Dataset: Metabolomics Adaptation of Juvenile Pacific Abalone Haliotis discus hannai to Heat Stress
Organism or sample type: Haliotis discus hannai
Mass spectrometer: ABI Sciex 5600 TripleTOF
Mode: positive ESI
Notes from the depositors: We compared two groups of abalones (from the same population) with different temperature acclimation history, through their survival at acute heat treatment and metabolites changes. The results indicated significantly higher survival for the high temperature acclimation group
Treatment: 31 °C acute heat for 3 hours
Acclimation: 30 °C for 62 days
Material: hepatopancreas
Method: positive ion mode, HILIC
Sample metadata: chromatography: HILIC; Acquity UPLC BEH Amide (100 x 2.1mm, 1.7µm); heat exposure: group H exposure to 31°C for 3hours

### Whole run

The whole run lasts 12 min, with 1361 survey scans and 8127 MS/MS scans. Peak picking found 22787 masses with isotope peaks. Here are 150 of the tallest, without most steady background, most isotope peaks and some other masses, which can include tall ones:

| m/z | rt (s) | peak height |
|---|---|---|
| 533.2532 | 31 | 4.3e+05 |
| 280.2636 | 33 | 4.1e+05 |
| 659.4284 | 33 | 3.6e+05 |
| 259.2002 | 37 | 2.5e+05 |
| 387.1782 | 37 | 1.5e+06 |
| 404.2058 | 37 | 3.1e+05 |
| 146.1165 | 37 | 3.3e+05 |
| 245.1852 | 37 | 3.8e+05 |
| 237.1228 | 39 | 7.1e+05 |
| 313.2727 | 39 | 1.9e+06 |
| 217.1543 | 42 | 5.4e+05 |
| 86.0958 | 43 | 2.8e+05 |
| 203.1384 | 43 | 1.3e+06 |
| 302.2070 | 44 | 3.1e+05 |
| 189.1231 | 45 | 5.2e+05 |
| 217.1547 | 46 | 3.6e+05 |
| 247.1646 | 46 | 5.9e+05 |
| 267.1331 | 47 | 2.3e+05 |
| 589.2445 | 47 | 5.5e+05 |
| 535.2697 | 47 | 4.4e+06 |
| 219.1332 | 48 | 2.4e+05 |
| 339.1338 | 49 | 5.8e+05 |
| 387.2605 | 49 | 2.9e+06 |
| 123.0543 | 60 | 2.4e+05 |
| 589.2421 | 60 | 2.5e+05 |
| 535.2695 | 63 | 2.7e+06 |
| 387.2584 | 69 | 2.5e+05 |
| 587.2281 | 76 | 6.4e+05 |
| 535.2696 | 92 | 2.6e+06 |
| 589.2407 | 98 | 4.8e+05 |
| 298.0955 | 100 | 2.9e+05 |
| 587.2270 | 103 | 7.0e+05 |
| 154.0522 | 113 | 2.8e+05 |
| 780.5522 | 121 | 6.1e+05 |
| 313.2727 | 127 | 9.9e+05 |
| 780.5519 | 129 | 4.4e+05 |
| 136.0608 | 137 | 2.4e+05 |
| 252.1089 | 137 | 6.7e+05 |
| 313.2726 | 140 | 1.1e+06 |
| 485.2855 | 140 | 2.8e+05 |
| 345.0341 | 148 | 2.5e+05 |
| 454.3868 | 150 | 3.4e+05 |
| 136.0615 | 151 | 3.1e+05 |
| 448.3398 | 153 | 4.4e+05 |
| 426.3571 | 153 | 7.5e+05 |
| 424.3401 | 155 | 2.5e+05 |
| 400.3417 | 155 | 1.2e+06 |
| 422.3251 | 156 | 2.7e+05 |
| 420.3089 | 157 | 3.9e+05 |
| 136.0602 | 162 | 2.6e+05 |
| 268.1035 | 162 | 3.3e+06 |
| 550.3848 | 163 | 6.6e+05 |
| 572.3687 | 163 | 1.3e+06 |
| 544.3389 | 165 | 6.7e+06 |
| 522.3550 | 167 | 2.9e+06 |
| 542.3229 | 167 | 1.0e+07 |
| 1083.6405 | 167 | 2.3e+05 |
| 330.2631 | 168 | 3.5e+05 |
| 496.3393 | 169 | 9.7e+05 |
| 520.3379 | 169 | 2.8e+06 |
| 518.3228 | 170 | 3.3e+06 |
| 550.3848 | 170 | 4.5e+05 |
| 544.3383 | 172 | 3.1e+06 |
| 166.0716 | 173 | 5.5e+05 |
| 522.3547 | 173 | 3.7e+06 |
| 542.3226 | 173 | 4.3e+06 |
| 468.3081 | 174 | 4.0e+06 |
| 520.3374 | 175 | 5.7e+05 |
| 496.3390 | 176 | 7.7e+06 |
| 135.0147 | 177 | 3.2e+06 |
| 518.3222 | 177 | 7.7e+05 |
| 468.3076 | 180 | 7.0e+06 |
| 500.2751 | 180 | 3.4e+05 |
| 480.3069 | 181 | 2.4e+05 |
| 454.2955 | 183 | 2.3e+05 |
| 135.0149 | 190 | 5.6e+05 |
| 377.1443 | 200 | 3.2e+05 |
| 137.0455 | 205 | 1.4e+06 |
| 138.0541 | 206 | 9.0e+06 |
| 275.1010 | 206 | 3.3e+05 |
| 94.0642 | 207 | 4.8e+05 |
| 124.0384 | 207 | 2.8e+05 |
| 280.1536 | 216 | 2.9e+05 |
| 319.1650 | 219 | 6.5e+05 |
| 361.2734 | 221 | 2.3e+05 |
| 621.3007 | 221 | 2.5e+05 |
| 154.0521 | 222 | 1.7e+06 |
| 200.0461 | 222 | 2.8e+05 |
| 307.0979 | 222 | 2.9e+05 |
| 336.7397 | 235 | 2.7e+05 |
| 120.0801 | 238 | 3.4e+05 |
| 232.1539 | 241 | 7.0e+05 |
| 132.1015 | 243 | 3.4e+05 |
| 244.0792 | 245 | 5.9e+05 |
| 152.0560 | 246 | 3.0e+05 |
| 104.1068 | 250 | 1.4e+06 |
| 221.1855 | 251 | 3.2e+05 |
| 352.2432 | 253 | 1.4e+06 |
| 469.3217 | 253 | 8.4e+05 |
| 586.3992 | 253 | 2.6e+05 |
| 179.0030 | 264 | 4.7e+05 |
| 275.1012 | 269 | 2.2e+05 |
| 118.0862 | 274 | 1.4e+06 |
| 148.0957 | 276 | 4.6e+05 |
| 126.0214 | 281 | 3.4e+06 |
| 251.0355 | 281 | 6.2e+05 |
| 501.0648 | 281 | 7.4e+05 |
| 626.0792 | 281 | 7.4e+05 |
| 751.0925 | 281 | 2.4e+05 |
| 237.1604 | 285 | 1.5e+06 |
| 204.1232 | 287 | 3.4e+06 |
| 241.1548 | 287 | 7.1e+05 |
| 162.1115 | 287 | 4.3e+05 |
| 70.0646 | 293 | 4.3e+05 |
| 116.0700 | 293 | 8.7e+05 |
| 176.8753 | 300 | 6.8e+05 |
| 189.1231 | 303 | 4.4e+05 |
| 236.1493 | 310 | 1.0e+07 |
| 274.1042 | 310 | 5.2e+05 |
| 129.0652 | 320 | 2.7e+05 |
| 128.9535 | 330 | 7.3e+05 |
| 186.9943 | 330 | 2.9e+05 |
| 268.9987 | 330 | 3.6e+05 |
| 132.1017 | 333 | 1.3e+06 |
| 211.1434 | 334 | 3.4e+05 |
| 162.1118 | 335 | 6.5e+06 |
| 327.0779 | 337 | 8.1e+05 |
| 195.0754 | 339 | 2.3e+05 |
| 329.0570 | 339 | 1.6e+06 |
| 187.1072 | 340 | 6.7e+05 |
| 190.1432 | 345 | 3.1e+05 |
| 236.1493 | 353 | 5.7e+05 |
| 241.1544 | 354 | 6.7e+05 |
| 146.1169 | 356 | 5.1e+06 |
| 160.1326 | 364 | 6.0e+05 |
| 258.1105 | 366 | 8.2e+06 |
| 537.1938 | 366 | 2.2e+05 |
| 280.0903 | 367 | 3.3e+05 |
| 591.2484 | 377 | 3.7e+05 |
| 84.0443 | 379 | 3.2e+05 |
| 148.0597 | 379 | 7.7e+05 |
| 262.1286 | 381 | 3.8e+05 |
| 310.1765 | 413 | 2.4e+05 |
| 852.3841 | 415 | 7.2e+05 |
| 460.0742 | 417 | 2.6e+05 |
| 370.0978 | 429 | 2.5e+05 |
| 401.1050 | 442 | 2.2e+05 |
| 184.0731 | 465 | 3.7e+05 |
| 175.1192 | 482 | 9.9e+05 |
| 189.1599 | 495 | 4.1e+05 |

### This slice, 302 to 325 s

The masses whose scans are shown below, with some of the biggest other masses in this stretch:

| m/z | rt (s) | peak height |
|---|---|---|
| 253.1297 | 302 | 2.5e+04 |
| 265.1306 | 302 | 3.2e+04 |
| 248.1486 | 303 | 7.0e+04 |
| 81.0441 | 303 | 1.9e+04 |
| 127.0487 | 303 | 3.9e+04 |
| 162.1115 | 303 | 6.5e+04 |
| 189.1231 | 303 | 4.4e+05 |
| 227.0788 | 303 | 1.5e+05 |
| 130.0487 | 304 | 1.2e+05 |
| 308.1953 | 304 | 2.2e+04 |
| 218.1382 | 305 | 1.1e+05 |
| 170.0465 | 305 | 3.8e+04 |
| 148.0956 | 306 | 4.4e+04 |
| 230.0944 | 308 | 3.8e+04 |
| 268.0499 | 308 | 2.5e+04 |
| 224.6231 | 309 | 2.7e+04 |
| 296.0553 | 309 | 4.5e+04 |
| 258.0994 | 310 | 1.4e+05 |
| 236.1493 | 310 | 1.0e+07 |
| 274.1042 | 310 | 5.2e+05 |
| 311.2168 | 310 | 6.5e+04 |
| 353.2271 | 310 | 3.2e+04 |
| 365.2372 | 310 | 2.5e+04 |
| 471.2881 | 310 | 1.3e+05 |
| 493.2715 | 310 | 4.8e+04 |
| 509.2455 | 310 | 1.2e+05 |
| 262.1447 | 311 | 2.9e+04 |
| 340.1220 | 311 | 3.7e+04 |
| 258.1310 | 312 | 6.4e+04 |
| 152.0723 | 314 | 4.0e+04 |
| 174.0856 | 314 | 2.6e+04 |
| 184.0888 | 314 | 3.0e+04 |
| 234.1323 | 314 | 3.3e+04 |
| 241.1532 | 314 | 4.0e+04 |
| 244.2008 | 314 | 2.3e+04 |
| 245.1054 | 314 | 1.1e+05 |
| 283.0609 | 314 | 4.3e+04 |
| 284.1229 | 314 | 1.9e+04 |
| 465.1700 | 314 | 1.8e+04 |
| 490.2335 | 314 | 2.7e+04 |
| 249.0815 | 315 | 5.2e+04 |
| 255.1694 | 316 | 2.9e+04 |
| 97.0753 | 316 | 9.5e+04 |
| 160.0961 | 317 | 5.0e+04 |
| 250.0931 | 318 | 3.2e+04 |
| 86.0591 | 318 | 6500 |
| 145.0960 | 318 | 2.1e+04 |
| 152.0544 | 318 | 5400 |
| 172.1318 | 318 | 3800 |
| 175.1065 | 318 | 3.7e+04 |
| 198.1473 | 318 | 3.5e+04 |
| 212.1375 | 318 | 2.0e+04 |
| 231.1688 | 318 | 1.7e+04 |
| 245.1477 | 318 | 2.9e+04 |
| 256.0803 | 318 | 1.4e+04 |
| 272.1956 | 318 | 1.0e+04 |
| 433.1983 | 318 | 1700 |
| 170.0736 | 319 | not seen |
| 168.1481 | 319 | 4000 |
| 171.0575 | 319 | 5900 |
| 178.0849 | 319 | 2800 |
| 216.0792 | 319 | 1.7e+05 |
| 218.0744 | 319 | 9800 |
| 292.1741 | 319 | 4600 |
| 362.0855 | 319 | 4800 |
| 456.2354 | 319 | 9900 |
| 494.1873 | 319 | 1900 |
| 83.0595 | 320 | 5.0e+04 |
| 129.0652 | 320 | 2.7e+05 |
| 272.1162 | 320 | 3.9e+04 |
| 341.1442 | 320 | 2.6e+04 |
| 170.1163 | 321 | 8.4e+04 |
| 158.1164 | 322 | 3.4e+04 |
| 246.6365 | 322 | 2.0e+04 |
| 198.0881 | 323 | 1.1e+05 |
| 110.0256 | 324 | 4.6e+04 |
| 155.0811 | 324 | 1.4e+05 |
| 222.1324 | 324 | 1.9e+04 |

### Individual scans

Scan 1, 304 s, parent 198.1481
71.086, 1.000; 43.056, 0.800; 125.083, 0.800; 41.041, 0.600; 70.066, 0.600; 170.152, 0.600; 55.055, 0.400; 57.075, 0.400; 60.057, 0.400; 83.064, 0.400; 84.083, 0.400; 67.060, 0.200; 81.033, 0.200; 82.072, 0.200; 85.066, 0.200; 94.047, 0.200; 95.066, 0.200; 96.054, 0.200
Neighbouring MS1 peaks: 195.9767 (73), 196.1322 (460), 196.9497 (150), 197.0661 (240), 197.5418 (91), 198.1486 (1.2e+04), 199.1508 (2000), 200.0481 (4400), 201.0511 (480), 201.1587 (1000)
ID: Best ion formula, uncertain: C11H20NO2+. Much of the strong signal is not assigned to this ion.

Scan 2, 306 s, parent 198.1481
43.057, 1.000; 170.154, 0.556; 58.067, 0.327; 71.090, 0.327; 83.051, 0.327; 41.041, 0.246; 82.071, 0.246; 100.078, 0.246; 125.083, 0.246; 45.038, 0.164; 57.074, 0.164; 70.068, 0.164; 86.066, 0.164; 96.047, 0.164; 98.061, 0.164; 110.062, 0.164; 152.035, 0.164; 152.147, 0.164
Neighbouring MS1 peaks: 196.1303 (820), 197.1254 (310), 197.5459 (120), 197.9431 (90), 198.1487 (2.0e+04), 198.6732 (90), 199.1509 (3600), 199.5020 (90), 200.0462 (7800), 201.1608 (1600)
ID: Best ion formula, uncertain: C11H20NO2+. Much of the strong signal is not assigned to this ion.

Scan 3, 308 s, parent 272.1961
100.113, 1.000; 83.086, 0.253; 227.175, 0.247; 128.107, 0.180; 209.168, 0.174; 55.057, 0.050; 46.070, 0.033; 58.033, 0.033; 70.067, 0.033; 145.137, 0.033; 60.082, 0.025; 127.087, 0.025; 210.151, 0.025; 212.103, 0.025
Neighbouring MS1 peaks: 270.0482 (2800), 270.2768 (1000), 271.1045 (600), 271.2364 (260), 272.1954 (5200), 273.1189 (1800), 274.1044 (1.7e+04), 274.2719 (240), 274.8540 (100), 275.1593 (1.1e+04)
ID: C13H26N3O3+; most likely C13H25N3O3 as [M+H]+. No structure assigned. Confidence 0.76.
Assigned peaks:
- 83.086: C6H11+
- 100.113: C6H14N+
- 128.107: C7H14NO+
- 209.168: C12H21N2O+ (loss of CH5NO2)

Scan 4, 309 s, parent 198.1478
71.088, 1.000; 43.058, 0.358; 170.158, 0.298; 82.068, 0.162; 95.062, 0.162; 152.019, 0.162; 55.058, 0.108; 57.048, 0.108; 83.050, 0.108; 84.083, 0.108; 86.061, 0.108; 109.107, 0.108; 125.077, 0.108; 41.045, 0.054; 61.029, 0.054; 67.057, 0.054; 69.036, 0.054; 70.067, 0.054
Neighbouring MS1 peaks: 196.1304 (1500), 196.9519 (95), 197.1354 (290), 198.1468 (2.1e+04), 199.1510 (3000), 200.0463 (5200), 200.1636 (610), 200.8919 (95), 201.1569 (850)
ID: Best ion formula, uncertain: C11H20NO2+. Much of the strong signal is not assigned to this ion.

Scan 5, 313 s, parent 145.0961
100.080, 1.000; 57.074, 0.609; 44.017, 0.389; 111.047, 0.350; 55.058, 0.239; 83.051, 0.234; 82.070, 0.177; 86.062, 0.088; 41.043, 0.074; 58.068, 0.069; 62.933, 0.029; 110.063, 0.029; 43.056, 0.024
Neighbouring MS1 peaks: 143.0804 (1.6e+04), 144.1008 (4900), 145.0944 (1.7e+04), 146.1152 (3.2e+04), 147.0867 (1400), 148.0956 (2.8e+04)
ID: Ion formula C6H13N2O2+; adduct and structure open. Much of the strong signal is not assigned to this ion.

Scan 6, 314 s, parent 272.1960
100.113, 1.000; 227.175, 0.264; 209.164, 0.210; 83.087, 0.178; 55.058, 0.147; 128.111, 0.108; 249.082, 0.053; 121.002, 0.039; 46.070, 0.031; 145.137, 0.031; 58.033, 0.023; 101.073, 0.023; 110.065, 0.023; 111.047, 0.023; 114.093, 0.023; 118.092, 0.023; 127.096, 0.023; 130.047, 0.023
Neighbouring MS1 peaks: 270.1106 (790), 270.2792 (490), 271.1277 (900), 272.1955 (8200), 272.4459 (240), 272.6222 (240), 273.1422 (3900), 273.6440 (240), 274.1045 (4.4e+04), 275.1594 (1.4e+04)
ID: C13H26N3O3+; most likely C13H25N3O3 as [M+H]+. No structure assigned. A better scan would help confirm this. Confidence 0.75.
Assigned peaks:
- 83.087: C6H11+
- 100.113: C6H14N+

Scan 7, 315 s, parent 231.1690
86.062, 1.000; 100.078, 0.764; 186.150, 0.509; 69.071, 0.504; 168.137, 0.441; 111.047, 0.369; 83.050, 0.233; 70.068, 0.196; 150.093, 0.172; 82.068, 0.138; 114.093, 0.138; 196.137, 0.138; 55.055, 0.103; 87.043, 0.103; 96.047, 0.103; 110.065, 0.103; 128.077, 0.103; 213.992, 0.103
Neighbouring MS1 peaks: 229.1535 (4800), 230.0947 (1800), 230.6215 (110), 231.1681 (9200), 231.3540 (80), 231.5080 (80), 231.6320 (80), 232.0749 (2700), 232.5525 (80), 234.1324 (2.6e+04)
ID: Best ion formula, uncertain: C11H23N2O3+. This spectrum alone may not be enough to confirm it. Confidence 0.72.
Assigned peaks:
- 55.055: C4H7+
- 69.071: C5H9+
- 83.050: C5H7O+
- 86.062: C4H8NO+
- 114.093: C6H12NO+
- 150.093: C9H12NO+
- 186.150: C10H20NO2+ (loss of CH3NO)

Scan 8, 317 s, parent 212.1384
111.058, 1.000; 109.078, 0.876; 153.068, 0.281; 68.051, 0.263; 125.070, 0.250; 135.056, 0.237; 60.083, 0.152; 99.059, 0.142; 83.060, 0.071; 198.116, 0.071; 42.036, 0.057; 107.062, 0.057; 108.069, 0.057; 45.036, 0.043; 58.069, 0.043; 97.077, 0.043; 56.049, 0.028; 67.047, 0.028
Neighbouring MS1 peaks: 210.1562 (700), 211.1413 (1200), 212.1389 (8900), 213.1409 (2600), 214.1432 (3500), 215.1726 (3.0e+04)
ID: Losses from the precursor: C3H9N to 153.068. No confident formula. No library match.

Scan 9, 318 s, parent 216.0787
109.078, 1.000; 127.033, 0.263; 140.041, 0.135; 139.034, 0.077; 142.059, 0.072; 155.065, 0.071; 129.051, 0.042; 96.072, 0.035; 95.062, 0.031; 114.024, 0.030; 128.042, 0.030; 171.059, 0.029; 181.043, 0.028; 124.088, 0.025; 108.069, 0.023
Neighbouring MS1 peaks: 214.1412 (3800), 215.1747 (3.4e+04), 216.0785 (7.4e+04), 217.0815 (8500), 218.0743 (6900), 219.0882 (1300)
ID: C8H14N3O2S+; most likely C8H13N3O2S as [M+H]+. No structure assigned. Confidence 0.82. Likely class: Carboxylic acids and derivatives.
Chance of each structure for C8H13N3O2S [M+H]+:
- CSc1ncn(C)c1CC(N)C(=O)O (in silico) (15%)
- CSc1ncc(CC(N)C(=O)O)n1C (6%)
- CSc1c(CC(N)C(=O)O)ncn1C (in silico) (3%)
- something else (76%)
Assigned peaks:
- 109.078: C6H9N2+
- 127.033: C5H7N2S+ (loss of C3H7NO2)
- 139.034: C6H7N2S+ (loss of C2H7NO2)
- 155.065: C7H11N2S+ (loss of CH3NO2)

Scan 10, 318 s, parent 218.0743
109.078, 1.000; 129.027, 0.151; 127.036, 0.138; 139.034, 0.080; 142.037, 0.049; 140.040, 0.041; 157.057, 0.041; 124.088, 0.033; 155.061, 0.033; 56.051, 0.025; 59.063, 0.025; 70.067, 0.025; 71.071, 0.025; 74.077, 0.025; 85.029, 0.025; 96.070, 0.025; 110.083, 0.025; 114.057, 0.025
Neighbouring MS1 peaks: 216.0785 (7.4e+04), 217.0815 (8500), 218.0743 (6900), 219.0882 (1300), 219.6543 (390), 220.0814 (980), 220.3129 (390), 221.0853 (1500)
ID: Best ion formula, uncertain: C8H14N3O2S+. The selected precursor is its M+2 isotope peak. Confidence 0.51.

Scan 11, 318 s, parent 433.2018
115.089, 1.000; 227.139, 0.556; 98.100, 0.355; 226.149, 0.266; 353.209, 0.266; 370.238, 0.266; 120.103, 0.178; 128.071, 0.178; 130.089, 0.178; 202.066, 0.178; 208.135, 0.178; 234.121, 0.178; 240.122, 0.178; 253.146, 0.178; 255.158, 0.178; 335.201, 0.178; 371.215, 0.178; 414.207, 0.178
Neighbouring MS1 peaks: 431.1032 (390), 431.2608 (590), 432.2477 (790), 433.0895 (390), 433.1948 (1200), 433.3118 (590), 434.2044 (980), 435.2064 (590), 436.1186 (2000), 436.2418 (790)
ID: Small ions: 120.103 C5H14NO2+. No confident formula. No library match.

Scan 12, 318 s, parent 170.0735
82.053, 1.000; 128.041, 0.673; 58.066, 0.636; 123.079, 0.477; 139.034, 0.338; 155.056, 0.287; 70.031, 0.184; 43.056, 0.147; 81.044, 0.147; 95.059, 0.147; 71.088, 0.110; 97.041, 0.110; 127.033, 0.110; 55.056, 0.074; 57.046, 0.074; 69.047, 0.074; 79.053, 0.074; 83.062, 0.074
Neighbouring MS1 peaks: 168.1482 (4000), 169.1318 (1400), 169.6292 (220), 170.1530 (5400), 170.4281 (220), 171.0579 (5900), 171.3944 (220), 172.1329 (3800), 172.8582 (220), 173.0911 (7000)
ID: Losses from the precursor: CH5N to 139.034. Small ions: 58.066 C3H8N+. Tentative formulas, best first: C7H12N3S+ 0.38. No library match.

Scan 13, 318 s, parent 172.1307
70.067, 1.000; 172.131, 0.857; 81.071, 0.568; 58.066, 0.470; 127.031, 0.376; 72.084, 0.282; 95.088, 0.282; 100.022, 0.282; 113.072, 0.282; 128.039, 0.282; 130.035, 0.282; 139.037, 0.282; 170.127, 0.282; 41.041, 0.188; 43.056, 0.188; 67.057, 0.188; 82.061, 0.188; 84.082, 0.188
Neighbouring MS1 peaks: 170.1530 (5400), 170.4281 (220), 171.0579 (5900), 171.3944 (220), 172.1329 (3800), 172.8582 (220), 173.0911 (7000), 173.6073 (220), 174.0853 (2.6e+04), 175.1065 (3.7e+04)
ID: No confident formula. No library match.

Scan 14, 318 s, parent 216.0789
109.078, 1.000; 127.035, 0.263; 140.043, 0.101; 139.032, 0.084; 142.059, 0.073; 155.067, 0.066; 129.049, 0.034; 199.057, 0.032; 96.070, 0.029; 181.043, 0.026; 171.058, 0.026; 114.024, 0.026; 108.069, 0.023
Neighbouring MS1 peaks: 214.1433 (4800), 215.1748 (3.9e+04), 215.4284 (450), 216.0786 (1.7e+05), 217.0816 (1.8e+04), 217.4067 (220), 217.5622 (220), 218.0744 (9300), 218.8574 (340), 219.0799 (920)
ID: C8H14N3O2S+; most likely C8H13N3O2S as [M+H]+. No structure assigned. Confidence 0.82. Likely class: Carboxylic acids and derivatives.
Chance of each structure for C8H13N3O2S [M+H]+:
- CSc1ncn(C)c1CC(N)C(=O)O (in silico) (15%)
- CSc1ncc(CC(N)C(=O)O)n1C (6%)
- CSc1c(CC(N)C(=O)O)ncn1C (in silico) (3%)
- something else (76%)
Assigned peaks:
- 109.078: C6H9N2+
- 127.035: C5H7N2S+ (loss of C3H7NO2)
- 139.032: C6H7N2S+ (loss of C2H7NO2)

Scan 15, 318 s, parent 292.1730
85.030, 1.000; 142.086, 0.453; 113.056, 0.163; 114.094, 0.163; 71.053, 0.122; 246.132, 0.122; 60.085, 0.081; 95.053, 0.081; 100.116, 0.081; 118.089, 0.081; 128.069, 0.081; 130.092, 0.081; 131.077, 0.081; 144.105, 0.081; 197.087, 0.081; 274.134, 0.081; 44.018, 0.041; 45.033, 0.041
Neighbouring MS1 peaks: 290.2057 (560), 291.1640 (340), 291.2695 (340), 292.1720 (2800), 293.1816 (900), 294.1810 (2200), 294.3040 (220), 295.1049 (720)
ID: acylcarnitine; CAR 6:0;O2; C13H25NO6; [M+H]+.
Assigned peaks:
- 45.033: C2H5O+
- 85.030: C4H5O2+
- 114.094: C6H12NO+
- 142.086: C7H12NO2+

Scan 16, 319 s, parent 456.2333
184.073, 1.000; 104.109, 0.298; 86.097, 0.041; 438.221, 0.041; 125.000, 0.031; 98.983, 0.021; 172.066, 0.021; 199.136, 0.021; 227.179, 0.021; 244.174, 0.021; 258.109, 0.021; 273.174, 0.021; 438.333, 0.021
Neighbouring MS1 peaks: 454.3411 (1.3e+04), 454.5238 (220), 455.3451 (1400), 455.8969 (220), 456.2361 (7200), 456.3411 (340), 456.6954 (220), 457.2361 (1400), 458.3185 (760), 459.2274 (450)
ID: C19H39NO9P+; most likely C19H38NO9P as [M+H]+. No structure assigned. Confidence 0.88. Likely class: Glycerophospholipids.
Chance of each structure for C19H38NO9P [M+H]+:
- CCOC(=O)CCCCCCCC(=O)OCC(O)COP(=O)([O-])OCC[N+](C)(C)C (in silico) (13%)
- something else (87%)
Assigned peaks:
- 86.097: C5H12N+
- 104.109: C5H14NO+
- 184.073: C5H15NO4P+

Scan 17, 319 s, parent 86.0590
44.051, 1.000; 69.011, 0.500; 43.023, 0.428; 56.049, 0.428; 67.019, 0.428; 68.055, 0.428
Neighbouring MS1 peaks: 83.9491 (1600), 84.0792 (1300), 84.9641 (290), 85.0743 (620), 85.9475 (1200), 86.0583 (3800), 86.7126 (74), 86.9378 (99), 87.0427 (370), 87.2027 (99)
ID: Ion formula C4H8NO+; adduct and structure open. May be an in-source fragment.

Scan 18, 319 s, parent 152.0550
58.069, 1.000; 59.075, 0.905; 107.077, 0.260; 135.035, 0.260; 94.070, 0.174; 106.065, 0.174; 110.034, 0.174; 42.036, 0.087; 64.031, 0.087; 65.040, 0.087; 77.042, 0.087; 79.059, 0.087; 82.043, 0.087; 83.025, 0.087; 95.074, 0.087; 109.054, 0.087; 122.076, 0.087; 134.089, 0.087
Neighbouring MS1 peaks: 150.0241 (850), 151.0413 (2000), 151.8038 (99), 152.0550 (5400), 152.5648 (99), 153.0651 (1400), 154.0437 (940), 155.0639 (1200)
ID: Small ions: 83.025 C3H3N2O+, 65.040 C5H5+. No confident formula. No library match.

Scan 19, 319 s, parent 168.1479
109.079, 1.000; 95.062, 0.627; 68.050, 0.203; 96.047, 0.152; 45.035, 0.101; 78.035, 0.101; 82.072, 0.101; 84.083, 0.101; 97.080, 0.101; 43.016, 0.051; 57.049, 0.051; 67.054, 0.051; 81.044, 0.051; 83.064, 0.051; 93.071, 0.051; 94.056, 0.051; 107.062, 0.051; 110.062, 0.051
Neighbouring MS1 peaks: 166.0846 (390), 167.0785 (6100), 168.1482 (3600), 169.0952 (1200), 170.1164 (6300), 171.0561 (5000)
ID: No confident formula. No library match.

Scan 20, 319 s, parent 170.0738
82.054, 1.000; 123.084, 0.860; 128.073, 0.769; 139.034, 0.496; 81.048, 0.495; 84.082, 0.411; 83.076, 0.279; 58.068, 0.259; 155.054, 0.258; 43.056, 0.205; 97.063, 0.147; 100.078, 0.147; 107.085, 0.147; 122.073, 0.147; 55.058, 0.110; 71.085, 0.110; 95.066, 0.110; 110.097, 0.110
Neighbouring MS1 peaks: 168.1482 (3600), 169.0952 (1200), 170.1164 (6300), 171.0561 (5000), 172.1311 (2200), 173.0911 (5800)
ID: Best ion formula, uncertain: C7H12N3S+. This spectrum alone may not be enough to confirm it.

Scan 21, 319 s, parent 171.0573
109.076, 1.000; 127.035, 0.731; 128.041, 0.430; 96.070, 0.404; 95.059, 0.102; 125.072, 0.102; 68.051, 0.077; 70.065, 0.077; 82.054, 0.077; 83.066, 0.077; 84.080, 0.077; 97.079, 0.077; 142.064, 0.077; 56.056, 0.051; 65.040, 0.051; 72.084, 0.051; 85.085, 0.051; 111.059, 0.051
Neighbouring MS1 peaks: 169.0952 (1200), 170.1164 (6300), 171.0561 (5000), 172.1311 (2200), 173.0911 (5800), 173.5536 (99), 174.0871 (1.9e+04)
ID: Small ions: 84.080 C5H10N+, 70.065 C4H8N+, 65.040 C5H5+. Tentative formulas, best first: C7H11N2OS+ 0.49. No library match.

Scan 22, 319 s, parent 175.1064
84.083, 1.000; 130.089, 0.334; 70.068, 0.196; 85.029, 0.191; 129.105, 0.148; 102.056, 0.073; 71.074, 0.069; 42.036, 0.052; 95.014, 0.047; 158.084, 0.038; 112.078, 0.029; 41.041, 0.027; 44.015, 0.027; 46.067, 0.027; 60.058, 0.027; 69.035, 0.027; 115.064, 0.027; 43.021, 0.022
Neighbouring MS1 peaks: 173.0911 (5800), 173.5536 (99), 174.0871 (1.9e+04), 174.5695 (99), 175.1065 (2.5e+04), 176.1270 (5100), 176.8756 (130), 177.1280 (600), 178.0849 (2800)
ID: C7H15N2O3+; most likely C7H14N2O3 as [M+H]+. No structure assigned. Confidence 0.82. Likely class: Carboxylic acids and derivatives.
Assigned peaks:
- 84.083: C5H10N+ (loss of C2H5NO3)
- 85.029: C4H5O2+ (loss of C3H10N2O)
- 95.014: C5H3O2+
- 102.056: C4H8NO2+ (loss of C3H7NO)

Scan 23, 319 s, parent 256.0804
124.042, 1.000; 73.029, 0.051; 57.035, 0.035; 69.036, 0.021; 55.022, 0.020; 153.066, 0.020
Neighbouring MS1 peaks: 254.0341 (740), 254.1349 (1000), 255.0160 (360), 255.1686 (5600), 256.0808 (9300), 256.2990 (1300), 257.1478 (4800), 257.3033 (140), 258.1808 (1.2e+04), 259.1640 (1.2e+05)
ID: [M]+ of C11H14NO6, probably ribosylnicotinic acid, O=C([O-])c1ccc[n+](C2OC(CO)C(O)C2O)c1. Confidence 0.82. Likely class: Organooxygen compounds.
Chance of each structure for C11H13NO6 [M]+:
- ribosylnicotinic acid, O=C([O-])c1ccc[n+](C2OC(CO)C(O)C2O)c1 (82%)
- something else (18%)
Assigned peaks:
- 73.029: C3H5O2+
- 124.042: C6H6NO2+

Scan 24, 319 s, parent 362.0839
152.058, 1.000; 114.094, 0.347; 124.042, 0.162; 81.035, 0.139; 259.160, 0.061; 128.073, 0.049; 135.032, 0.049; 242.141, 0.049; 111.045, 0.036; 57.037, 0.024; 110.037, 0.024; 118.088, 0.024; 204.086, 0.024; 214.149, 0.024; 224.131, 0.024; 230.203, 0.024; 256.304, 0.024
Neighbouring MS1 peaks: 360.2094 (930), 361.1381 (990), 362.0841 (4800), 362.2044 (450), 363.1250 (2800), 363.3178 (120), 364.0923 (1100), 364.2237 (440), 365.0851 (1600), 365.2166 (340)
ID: Best ion formula, uncertain: C11H17N5O7P+. This spectrum alone may not be enough to confirm it. Confidence 0.75.
Chance of each structure for C11H16N5O7P [M+H]+:
- COP(=O)(O)OCC1OC(n2cnc3c(N)ncnc32)C(O)C1O (23%)
- COP(=O)(O)OC1C(CO)OC(n2cnc3c(N)ncnc32)C1O (3%)
- something else (74%)
Assigned peaks:
- 81.035: C5H5O+
- 114.094: C6H12NO+
- 124.042: C6H6NO2+
- 128.073: C6H10NO2+

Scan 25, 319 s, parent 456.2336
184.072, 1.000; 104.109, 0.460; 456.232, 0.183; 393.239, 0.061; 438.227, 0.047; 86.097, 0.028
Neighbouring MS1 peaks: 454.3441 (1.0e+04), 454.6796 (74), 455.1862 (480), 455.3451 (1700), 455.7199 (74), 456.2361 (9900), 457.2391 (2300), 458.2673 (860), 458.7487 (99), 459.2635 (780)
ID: C19H39NO9P+; most likely C19H38NO9P as [M+H]+. No structure assigned.

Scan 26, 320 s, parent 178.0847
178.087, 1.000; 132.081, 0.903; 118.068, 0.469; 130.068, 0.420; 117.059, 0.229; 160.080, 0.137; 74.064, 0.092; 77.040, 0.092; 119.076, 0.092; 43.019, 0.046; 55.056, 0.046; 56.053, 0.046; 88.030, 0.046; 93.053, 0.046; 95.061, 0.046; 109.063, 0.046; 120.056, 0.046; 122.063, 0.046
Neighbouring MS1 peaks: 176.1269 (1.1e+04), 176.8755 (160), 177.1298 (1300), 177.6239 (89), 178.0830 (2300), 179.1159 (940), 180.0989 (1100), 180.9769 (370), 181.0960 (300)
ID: Ion formula C10H12NO2+; adduct and structure open. Confidence 0.96.
Assigned peaks:
- 43.019: C2H3O+
- 77.040: C6H5+
- 132.081: C9H10N+ (loss of CH2O2)
- 178.087: precursor

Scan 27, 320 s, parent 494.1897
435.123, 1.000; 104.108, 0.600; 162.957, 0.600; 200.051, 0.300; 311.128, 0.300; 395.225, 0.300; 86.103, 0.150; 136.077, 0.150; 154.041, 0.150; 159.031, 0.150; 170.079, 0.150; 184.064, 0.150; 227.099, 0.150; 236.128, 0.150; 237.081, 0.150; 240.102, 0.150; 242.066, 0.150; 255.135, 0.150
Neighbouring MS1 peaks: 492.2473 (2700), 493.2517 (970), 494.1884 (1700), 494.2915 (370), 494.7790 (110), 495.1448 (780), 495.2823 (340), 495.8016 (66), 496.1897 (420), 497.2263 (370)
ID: A weak lead: LPC 11:1;O2, C19H38NO9P, [M+K]+. This ion alone may not settle the call. Confidence 0.80.
Assigned peaks:
- 104.108: C5H14NO+
- 136.077: C8H10NO+
- 159.031: C6H7O5+
- 162.957: C2H5KO4P+
- 242.066: C10H12NO6+
- 395.225: C18H36O7P+ (loss of CH2KNO2)
- 435.123: C16H29KO9P+ (loss of C3H9N)

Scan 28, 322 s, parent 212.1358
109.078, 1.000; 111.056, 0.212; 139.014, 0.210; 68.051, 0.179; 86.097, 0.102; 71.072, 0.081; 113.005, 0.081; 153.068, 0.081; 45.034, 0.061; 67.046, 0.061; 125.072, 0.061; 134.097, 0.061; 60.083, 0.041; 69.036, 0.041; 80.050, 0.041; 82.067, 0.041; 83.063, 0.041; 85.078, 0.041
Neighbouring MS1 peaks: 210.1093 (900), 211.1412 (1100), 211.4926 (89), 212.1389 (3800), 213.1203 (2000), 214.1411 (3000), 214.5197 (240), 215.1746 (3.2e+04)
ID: Small ions: 45.034 C2H5O+. No confident formula. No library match.

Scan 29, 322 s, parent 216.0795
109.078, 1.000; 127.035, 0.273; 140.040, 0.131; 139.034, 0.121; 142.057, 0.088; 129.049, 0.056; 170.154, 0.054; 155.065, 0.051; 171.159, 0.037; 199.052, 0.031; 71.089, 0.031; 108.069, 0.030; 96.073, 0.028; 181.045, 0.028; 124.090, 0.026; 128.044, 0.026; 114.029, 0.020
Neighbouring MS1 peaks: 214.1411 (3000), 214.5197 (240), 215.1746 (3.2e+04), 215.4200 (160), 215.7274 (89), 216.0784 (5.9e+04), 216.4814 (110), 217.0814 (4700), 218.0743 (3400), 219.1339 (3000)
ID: C8H14N3O2S+; most likely C8H13N3O2S as [M+H]+. No structure assigned. Confidence 0.82. Likely class: Carboxylic acids and derivatives.
Chance of each structure for C8H13N3O2S [M+H]+:
- CSc1ncn(C)c1CC(N)C(=O)O (in silico) (15%)
- CSc1ncc(CC(N)C(=O)O)n1C (6%)
- CSc1c(CC(N)C(=O)O)ncn1C (in silico) (3%)
- something else (76%)
Assigned peaks:
- 109.078: C6H9N2+
- 127.035: C5H7N2S+ (loss of C3H7NO2)
- 129.049: C5H9N2S+ (loss of C3H5NO2)
- 139.034: C6H7N2S+ (loss of C2H7NO2)
- 155.065: C7H11N2S+ (loss of CH3NO2)

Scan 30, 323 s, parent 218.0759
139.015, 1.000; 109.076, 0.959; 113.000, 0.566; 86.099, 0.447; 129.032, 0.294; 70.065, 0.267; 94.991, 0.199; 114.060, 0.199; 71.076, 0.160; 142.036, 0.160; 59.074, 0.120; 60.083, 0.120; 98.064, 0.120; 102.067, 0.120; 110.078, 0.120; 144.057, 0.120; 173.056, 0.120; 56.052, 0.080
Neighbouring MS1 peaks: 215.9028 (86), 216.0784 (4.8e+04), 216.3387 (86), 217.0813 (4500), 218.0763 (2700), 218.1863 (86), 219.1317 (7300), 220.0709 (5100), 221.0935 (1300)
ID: Best ion formula, uncertain: C8H14N3O2S+. The selected precursor is its M+2 isotope peak.

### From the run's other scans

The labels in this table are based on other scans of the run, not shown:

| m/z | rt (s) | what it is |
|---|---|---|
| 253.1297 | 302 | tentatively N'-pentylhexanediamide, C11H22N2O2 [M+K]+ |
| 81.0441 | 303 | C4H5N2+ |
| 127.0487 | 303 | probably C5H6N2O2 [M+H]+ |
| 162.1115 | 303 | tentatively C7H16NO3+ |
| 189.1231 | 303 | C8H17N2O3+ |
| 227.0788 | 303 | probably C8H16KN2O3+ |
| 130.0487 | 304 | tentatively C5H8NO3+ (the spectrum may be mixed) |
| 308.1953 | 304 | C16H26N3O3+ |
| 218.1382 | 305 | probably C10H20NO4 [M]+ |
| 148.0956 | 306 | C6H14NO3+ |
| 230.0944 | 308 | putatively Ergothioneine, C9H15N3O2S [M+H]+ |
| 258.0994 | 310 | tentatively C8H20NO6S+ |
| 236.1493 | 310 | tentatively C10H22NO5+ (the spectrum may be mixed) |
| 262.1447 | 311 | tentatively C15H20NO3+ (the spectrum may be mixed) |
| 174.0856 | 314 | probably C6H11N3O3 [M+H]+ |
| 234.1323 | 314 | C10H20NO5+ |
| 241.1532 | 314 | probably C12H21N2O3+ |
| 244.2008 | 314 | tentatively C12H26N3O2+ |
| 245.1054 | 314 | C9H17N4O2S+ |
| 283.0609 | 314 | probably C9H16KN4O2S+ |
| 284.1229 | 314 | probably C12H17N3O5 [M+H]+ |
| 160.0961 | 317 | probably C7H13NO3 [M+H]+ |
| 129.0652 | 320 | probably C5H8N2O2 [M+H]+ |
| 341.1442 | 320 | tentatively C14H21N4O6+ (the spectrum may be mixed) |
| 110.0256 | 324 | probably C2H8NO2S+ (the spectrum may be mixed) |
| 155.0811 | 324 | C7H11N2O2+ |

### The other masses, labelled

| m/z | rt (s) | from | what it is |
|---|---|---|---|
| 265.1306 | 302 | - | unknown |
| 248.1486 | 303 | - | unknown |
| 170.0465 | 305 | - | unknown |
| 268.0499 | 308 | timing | probably [M+K]+ of the molecule that gives 230.0944 (putatively Ergothioneine) |
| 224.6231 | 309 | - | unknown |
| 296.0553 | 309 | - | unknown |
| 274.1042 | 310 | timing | probably [M+K]+ of the molecule that gives 236.1493 (tentatively C10H21NO5) |
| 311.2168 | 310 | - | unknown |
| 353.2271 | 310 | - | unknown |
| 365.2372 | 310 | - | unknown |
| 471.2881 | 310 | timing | probably [2M+H]+ of the molecule that gives 236.1493 (tentatively C10H21NO5) |
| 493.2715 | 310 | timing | probably [2M+Na]+ of the molecule that gives 236.1493 (tentatively C10H21NO5) |
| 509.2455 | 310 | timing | probably [2M+K]+ of the molecule that gives 236.1493 (tentatively C10H21NO5) |
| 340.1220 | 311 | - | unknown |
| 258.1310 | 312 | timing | probably [M+Na]+ of the molecule that gives 236.1493 (tentatively C10H21NO5) |
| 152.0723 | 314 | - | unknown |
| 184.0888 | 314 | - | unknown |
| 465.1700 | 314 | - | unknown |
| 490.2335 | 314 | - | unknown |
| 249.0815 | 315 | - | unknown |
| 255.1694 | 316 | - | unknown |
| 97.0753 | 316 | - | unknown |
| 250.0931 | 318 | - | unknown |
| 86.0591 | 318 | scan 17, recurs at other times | probably C4H8NO+ (perhaps background, or a peak's tail) |
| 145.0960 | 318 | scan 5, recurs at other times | probably C6H13N2O2+ (the spectrum may be mixed) (perhaps background, or a peak's tail) |
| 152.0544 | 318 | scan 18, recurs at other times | unknown (perhaps background, or a peak's tail) |
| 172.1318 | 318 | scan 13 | unknown |
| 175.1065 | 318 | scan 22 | probably C7H14N2O3 [M+H]+ |
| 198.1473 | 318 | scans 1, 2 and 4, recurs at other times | tentatively C11H20NO2+ (the spectrum may be mixed) (perhaps background, or a peak's tail) |
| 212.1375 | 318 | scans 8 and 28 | unknown |
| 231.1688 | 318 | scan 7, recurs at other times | tentatively C11H23N2O3+ (perhaps background, or a peak's tail) |
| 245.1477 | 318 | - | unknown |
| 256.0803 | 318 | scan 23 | likely ribosylnicotinic acid, C11H14NO6 [M]+ |
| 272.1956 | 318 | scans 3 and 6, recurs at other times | probably C13H25N3O3 [M+H]+ (perhaps background, or a peak's tail) |
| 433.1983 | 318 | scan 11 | unknown |
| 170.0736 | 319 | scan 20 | tentatively C7H12N3S+ (not in the survey scan, so doubtful) |
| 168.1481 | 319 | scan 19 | unknown |
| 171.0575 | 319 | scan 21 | unknown |
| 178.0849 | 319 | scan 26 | C10H12NO2+ |
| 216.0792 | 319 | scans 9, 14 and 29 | probably C8H13N3O2S [M+H]+ |
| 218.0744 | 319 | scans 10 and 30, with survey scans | probably an isotope peak of 216.0792 |
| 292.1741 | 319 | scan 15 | CAR 6:0;O2, C13H25NO6 [M+H]+ |
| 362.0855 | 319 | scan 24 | tentatively C11H17N5O7P+ |
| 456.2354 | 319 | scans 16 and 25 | probably C19H38NO9P [M+H]+ |
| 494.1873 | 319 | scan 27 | tentatively LPC 11:1;O2, C19H38NO9P [M+K]+ |
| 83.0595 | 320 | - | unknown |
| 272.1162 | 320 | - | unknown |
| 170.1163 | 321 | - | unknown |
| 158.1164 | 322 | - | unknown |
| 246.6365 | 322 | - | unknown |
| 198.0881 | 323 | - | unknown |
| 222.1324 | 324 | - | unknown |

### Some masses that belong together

- At 308 s, 2 masses probably come from one molecule, putatively Ergothioneine (C9H15N3O2S): 230.0944 [M+H]+ and 268.0499 [M+K]+.
- At 310 s, 6 masses probably come from one molecule, C10H21NO5: 236.1493 [M+H]+, 258.1310 [M+Na]+, 274.1042 [M+K]+, 471.2881 [2M+H]+, 493.2715 [2M+Na]+ and 509.2455 [2M+K]+.